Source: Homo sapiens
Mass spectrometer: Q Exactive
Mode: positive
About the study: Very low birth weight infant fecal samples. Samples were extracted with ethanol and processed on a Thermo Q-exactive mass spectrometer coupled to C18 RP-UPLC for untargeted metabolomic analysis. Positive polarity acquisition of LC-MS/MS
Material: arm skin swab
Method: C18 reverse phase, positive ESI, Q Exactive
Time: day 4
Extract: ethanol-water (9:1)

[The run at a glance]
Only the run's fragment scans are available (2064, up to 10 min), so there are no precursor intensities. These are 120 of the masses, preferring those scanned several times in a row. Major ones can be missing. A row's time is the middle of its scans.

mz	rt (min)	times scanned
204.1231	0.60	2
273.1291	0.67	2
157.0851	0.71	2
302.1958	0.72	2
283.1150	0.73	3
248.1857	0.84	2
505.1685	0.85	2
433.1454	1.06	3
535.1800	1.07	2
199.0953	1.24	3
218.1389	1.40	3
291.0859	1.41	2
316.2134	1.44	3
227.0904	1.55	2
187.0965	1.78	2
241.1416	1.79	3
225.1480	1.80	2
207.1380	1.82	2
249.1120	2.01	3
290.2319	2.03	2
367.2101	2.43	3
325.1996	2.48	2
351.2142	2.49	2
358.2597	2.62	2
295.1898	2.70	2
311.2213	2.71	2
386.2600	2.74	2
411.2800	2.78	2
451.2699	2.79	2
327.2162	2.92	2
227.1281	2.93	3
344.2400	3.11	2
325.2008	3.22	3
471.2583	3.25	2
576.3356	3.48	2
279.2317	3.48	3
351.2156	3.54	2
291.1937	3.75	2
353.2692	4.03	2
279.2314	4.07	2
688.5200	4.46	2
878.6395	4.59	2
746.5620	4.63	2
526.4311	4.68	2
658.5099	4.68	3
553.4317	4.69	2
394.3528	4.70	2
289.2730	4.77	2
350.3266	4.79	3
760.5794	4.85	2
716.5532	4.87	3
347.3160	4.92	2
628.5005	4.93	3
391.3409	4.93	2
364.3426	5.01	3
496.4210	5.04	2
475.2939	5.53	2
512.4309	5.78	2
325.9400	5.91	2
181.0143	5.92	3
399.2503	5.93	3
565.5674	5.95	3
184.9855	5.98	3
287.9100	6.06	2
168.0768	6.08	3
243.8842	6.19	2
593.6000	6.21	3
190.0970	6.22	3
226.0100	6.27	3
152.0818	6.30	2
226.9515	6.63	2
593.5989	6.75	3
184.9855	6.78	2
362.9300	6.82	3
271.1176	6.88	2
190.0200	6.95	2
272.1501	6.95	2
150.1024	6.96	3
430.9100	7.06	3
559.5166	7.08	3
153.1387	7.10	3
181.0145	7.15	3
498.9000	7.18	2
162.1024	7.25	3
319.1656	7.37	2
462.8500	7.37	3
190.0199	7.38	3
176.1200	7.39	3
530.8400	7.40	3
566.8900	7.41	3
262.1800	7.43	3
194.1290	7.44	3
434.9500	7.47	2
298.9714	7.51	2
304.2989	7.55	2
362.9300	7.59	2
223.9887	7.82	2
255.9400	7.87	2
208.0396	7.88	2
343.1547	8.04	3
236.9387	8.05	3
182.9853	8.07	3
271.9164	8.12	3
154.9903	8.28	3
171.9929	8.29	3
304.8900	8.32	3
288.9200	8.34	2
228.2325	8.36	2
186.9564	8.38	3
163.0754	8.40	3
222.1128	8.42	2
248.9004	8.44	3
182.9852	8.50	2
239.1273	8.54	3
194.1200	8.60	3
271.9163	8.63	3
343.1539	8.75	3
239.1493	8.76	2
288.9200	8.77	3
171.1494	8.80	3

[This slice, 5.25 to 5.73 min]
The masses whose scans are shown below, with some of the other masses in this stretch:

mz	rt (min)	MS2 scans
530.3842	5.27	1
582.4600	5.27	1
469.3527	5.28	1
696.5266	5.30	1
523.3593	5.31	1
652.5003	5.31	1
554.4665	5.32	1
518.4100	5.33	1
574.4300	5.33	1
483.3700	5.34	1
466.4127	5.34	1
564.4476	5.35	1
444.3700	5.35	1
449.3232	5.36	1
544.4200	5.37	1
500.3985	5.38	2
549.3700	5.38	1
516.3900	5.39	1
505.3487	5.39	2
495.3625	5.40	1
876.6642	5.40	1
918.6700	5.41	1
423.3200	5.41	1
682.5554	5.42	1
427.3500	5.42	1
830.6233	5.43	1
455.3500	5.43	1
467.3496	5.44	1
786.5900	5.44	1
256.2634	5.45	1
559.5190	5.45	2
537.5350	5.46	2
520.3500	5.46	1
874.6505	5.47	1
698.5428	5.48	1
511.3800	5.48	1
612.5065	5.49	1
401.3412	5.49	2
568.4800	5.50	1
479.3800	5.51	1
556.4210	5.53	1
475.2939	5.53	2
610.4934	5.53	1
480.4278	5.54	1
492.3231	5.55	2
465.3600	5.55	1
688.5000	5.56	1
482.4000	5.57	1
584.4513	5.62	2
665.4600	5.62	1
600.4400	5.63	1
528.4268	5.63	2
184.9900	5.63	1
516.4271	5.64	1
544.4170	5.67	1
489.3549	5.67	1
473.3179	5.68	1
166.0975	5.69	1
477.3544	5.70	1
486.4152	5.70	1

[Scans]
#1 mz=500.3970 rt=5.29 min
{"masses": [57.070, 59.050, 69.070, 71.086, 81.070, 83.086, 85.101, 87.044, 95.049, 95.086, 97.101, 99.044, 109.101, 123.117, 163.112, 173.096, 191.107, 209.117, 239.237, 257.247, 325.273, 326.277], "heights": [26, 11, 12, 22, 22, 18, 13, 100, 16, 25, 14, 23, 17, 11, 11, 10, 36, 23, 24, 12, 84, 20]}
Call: Likely formula C28H50O6 ([M+NH4]+, ion C28H54NO6+). This scan alone may not settle the call. Confidence 0.78.

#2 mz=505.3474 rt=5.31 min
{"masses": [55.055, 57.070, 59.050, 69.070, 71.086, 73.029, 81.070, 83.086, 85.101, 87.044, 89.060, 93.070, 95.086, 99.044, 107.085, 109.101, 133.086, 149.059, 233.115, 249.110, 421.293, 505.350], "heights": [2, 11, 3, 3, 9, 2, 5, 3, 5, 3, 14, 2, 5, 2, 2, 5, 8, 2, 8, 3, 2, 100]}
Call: Ion formula probably C28H50NaO6+. Another ion of the same compound would help confirm this. Confidence 0.52.

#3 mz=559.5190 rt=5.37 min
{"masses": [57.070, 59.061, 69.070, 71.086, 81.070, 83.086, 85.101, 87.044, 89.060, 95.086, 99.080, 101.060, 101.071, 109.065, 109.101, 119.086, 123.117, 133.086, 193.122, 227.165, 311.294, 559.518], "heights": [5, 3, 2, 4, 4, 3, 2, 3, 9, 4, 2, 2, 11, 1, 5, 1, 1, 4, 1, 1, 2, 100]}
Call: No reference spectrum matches. Formula: undetermined. Small ions: 109.101 C8H13+, 101.071 C4H9N2O+, 95.086 C7H11+, 89.060 C4H9O2+, 57.070 C4H9+. Commonly read as 89.060 (polyethylene glycol unit), though other structures fit.

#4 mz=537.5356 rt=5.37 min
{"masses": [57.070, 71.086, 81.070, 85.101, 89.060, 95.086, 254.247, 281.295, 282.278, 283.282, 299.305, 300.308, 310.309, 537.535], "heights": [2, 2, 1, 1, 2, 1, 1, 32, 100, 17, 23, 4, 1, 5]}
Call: Assigned ions: 299.305 C18H39N2O+, 282.278 C18H36NO+, 281.295 C18H37N2+. Tentatively N-[2-(hexadecanoylamino)ethyl]hexadecanamide, CCCCCCCCCCCCCCCC(=O)NCCNC(=O)CCCCCCCCCCCCCCC or a related isomer (C34H68N2O2, [M+H]+). Confidence 0.68. Likely class: Fatty Acyls.

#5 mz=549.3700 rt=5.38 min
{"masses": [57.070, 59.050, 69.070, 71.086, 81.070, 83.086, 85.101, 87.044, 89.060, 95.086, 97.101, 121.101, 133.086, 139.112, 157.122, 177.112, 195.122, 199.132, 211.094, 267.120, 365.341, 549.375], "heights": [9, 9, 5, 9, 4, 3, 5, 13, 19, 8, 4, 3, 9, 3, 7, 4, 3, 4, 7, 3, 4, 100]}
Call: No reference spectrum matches. Formula: undetermined. Small ions: 89.060 C4H9O2+, 87.044 C4H7O2+, 71.086 C5H11+, 59.050 C3H7O+, 57.070 C4H9+. Commonly read as 89.060 (polyethylene glycol unit), though other structures fit.

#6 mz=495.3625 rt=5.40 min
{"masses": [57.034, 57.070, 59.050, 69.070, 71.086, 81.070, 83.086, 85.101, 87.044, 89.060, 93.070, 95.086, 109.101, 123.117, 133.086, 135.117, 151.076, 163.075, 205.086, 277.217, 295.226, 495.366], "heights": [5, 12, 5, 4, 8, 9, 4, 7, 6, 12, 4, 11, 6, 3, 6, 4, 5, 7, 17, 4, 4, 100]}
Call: Ion formula probably C27H52NaO6+. Another ion of the same compound would help confirm this. Confidence 0.80.

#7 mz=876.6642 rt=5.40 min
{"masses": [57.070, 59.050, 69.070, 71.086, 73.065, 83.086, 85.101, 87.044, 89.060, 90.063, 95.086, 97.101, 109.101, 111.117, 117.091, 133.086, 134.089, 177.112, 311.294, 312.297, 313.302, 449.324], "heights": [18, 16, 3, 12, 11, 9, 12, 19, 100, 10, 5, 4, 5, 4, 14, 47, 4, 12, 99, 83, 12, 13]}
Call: Tentatively CCCCCCCCCCCCCCCCOCCOCCOCCOCCOCCOCCOCCOCCOCCOCCOCCOCCOCCOCCO or a related isomer (C44H90O15, [M+NH4]+). Confidence 0.51. Likely class: Organooxygen compounds. This scan alone may not settle the call.
Structure candidates for C44H90O15 [M+NH4]+, most likely first:
- CCCCCCCCCCCCCCCCOCCOCCOCCOCCOCCOCCOCCOCCOCCOCCOCCOCCOCCOCCO, p=0.34
- something else, p=0.66

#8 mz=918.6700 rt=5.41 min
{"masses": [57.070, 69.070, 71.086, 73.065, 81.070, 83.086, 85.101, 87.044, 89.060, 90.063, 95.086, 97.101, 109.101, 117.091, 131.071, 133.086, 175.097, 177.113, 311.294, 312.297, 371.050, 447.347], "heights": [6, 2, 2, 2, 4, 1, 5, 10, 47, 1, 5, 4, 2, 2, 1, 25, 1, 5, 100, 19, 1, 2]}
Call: Likely CCCCCCCCCCCCCCCCCC(=O)OCCOCCOCCOCCOCCOCCOCCOCCOCCOCCOCCOCCOCCOCCO or a close isomer (C46H92O16, [M+NH4]+). Confidence 0.70. Likely class: Fatty Acyls.

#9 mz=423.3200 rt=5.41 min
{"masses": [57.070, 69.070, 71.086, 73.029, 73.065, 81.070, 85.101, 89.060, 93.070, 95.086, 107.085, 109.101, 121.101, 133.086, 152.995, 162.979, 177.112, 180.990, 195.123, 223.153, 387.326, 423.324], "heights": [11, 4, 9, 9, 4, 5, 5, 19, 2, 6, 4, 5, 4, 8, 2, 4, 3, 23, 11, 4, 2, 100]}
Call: Ion formula probably C27H44NaO2+. Another ion of the same compound would help confirm this. Confidence 0.55.

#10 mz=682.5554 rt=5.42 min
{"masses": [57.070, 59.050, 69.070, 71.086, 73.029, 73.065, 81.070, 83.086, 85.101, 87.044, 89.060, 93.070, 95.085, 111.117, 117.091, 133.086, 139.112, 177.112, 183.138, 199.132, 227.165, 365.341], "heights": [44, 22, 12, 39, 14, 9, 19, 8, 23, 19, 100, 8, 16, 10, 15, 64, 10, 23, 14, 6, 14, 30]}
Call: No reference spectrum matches. Formula: undetermined. Small ions: 89.060 C4H9O2+, 85.101 C6H13+, 71.086 C5H11+, 59.050 C3H7O+, 57.070 C4H9+. Commonly read as 89.060 (polyethylene glycol unit), though other structures fit.

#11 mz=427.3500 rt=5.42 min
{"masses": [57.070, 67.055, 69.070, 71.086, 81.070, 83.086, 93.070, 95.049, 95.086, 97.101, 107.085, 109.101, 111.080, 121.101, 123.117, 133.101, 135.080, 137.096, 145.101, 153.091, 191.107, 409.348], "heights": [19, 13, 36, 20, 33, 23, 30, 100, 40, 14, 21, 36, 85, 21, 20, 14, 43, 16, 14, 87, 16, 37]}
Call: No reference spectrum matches. Formula candidates: C24H47N2O4+, score 0.16. Small ions: 109.101 C8H13+, 95.086 C7H11+, 93.070 C7H9+, 81.070 C6H9+, 69.070 C5H9+.

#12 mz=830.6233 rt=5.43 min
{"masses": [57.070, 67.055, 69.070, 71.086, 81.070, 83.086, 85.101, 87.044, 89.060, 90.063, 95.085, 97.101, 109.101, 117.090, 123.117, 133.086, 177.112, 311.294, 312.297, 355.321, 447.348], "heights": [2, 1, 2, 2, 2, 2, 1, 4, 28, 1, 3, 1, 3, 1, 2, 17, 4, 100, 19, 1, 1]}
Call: Fragments: 311.294 C20H39O2+, 133.086 C6H13O3+, 89.060 C4H9O2+. Likely CCCCCCCCCCCCCCCCCC(=O)OCCOCCOCCOCCOCCOCCOCCOCCOCCOCCOCCOCCO or a close isomer (C42H84O14, [M+NH4]+). Confidence 0.73. Likely class: Fatty Acyls.

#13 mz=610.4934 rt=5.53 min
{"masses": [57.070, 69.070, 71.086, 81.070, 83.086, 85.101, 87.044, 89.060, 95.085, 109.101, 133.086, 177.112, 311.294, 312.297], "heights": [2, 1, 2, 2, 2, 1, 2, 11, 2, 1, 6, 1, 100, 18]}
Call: Tentatively CCCCCCCCCCCCCCCCCC(=O)OCCOCCOCCOCCOCCOCCOCCO or a related isomer (C32H64O9, [M+NH4]+). This scan alone may not settle the call. Confidence 0.53.

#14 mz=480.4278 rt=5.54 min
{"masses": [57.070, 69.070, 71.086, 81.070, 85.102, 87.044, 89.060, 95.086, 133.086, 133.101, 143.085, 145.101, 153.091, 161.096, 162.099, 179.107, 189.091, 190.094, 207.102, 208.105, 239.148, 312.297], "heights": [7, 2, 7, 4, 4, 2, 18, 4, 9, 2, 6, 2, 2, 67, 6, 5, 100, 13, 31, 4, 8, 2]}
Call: The ion is C26H58NO6+. This scan alone may not settle the call.

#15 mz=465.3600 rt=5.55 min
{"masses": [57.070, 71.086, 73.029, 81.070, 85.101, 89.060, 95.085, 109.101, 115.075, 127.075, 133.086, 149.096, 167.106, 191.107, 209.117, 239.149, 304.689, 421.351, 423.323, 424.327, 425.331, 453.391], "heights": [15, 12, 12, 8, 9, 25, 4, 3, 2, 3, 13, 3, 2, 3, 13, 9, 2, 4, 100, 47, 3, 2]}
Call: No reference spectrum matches. Formula: undetermined. Small ions: 89.060 C4H9O2+, 85.101 C6H13+, 73.029 C3H5O2+, 71.086 C5H11+, 57.070 C4H9+. Commonly read as 89.060 (polyethylene glycol unit), though other structures fit.

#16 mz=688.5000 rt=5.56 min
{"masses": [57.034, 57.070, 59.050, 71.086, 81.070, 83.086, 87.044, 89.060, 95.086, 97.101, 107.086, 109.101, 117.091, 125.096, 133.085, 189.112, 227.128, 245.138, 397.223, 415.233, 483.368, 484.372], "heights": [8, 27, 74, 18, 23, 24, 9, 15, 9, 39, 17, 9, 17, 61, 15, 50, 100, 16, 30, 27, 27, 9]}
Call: Fragments: 227.128 C12H19O4+, 59.050 C3H7O+. Ion formula probably C37H70NO10+.

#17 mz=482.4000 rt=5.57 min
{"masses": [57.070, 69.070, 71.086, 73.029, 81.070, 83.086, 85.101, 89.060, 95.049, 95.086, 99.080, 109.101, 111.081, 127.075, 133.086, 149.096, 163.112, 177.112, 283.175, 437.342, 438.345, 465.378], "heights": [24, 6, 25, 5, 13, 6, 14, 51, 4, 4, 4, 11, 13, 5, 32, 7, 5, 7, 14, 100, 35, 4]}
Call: Ion formula probably C32H52NO2+. Another ion of the same compound would help confirm this. Confidence 0.54.

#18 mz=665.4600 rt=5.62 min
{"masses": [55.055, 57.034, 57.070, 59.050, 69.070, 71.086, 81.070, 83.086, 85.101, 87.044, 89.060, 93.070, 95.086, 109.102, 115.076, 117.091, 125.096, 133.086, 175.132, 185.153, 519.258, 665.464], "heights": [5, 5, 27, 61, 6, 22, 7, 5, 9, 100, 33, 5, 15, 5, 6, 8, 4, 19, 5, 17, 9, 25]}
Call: Ion formula probably C36H66NaO9+.

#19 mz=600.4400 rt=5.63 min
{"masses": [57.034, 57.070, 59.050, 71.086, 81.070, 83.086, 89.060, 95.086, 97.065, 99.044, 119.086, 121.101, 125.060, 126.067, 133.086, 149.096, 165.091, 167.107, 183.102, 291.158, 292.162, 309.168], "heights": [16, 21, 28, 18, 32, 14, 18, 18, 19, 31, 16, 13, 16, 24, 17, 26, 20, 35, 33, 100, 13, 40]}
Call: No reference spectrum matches. Formula: undetermined. Small ions: 89.060 C4H9O2+, 81.070 C6H9+, 71.086 C5H11+, 59.050 C3H7O+, 57.070 C4H9+. Commonly read as 89.060 (polyethylene glycol unit), though other structures fit.

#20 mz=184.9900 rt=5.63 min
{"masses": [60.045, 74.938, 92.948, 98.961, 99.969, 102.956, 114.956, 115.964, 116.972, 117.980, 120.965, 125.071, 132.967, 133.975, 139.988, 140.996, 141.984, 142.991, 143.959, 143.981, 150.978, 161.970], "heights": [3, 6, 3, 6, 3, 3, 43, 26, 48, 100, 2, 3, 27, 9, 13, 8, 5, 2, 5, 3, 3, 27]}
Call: Likely inorganic or metal-containing ion. Confidence 0.80.

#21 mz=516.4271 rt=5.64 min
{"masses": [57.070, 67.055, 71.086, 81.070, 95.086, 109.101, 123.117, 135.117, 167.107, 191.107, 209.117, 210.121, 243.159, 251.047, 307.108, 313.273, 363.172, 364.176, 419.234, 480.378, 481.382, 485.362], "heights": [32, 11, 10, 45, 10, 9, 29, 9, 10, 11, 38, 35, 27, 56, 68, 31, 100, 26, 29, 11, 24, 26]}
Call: Assigned product ions: 209.117 C12H17O3+, 81.070 C6H9+, 57.070 C4H9+. The ion is C29H58NO6+. Some main peaks are unassigned, so the spectrum may be mixed.

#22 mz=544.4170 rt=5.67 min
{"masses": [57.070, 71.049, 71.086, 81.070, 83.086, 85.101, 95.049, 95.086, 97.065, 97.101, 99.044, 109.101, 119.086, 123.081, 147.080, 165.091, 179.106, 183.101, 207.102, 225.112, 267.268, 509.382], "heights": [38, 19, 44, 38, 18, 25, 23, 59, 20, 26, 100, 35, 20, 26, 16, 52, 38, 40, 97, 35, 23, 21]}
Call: Assigned ions: 207.102 C12H15O3+, 183.101 C10H15O3+, 165.091 C10H13O2+, 99.044 C5H7O2+, 95.086 C7H11+, 71.086 C5H11+. Likely formula C30H54O7 ([M+NH4]+, ion C30H58NO7+). Confidence 0.85.

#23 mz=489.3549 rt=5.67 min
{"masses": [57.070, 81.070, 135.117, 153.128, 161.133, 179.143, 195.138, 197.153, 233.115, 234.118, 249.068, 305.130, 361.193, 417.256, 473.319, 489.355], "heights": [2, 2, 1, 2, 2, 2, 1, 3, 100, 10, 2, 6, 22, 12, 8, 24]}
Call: Likely formula C28H50O5 ([M+Na]+, ion C28H50NaO5+). Confidence 0.90.

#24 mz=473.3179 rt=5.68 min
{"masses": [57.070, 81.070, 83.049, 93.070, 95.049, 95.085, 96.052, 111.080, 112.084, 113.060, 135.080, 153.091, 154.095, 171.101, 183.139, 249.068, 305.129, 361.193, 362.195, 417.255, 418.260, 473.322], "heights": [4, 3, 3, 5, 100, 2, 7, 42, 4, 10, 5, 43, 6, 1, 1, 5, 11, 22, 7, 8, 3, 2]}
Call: The ion is C29H46O3P+. This scan alone may not settle the call.

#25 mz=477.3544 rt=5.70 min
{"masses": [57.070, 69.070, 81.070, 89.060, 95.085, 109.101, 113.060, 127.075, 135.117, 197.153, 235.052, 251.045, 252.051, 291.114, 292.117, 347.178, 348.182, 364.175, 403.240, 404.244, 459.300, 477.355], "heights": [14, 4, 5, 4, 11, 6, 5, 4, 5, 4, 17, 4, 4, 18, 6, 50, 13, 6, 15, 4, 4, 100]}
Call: Ion formula probably C27H50NaO5+. This scan alone may not settle the call.

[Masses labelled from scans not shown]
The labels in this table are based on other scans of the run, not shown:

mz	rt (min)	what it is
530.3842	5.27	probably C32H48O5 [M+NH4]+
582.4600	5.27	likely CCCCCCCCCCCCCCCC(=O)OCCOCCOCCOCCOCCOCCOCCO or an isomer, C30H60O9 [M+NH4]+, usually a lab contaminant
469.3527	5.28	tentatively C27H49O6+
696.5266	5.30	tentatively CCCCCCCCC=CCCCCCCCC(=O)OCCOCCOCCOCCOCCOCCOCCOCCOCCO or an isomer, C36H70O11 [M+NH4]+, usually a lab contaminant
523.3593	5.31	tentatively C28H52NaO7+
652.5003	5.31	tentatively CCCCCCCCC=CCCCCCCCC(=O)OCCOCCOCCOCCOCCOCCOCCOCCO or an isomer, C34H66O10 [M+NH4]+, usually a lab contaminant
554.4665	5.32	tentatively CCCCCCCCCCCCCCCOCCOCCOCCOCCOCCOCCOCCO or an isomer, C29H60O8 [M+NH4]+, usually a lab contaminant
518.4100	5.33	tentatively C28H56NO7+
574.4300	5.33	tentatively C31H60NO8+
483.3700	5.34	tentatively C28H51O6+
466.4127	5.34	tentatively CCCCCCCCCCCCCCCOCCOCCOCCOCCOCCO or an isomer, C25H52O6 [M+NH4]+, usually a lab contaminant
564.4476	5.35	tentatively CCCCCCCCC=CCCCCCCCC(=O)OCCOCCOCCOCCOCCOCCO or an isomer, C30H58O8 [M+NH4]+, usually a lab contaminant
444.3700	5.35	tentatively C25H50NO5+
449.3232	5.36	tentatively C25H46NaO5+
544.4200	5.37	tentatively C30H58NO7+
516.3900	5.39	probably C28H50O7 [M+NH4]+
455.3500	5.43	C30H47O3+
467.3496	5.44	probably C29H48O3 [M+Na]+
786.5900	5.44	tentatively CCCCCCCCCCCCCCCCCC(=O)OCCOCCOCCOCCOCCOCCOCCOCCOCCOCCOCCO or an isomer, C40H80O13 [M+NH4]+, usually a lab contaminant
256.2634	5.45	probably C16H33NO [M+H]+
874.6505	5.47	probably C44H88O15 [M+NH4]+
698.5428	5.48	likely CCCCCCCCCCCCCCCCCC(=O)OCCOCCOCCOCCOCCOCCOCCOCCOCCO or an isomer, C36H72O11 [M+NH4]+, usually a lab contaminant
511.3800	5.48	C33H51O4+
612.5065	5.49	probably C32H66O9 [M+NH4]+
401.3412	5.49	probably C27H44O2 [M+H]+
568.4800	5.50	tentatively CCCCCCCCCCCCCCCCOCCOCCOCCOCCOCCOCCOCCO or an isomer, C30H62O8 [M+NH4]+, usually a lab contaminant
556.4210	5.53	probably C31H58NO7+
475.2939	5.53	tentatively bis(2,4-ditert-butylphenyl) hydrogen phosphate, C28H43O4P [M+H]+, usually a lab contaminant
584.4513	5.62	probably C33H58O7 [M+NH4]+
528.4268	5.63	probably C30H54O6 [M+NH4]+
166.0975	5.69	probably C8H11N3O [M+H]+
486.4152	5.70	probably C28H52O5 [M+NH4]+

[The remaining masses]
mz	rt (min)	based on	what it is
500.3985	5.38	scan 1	probably C28H50O6 [M+NH4]+
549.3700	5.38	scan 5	unknown
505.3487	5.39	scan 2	tentatively C28H50NaO6+
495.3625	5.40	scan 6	tentatively C27H52NaO6+
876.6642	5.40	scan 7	tentatively CCCCCCCCCCCCCCCCOCCOCCOCCOCCOCCOCCOCCOCCOCCOCCOCCOCCOCCOCCO or an isomer, C44H90O15 [M+NH4]+, usually a lab contaminant
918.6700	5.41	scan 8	likely CCCCCCCCCCCCCCCCCC(=O)OCCOCCOCCOCCOCCOCCOCCOCCOCCOCCOCCOCCOCCOCCO or an isomer, C46H92O16 [M+NH4]+, usually a lab contaminant
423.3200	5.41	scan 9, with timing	probably [M+Na]+ of the molecule that gives 401.3412 (C27H44O2)
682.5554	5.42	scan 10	unknown
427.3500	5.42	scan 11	unknown
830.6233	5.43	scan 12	likely CCCCCCCCCCCCCCCCCC(=O)OCCOCCOCCOCCOCCOCCOCCOCCOCCOCCOCCOCCO or an isomer, C42H84O14 [M+NH4]+, usually a lab contaminant
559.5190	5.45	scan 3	unknown
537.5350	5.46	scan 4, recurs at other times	tentatively N-[2-(hexadecanoylamino)ethyl]hexadecanamide or an isomer, C34H68N2O2 [M+H]+, usually a lab contaminant (perhaps background, or a peak's tail)
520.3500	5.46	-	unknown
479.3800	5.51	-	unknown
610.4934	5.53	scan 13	tentatively CCCCCCCCCCCCCCCCCC(=O)OCCOCCOCCOCCOCCOCCOCCO or an isomer, C32H64O9 [M+NH4]+, usually a lab contaminant
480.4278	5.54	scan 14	probably C26H58NO6+
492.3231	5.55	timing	probably [M+NH4]+ of the molecule that gives 475.2939 (C28H43O4P), usually a lab contaminant
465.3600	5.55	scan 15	unknown
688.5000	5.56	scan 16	tentatively C37H70NO10+
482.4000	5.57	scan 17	tentatively C32H52NO2+
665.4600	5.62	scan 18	tentatively C36H66NaO9+
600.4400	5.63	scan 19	unknown
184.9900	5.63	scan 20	probably an inorganic or metal-containing ion
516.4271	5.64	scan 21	probably C29H58NO6+ (the spectrum may be mixed)
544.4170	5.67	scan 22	probably C30H54O7 [M+NH4]+
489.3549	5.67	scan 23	probably C28H50O5 [M+Na]+
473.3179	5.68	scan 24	probably C29H46O3P+
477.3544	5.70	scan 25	tentatively C27H50NaO5+

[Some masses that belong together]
- At 5.49 min, 2 masses probably come from one molecule, C27H44O2: 401.3412 [M+H]+ and 423.3200 [M+Na]+.
- At 5.53 min, 2 masses probably come from one molecule, tentatively bis(2,4-ditert-butylphenyl) hydrogen phosphate (C28H43O4P), usually a lab contaminant: 475.2939 [M+H]+ and 492.3231 [M+NH4]+.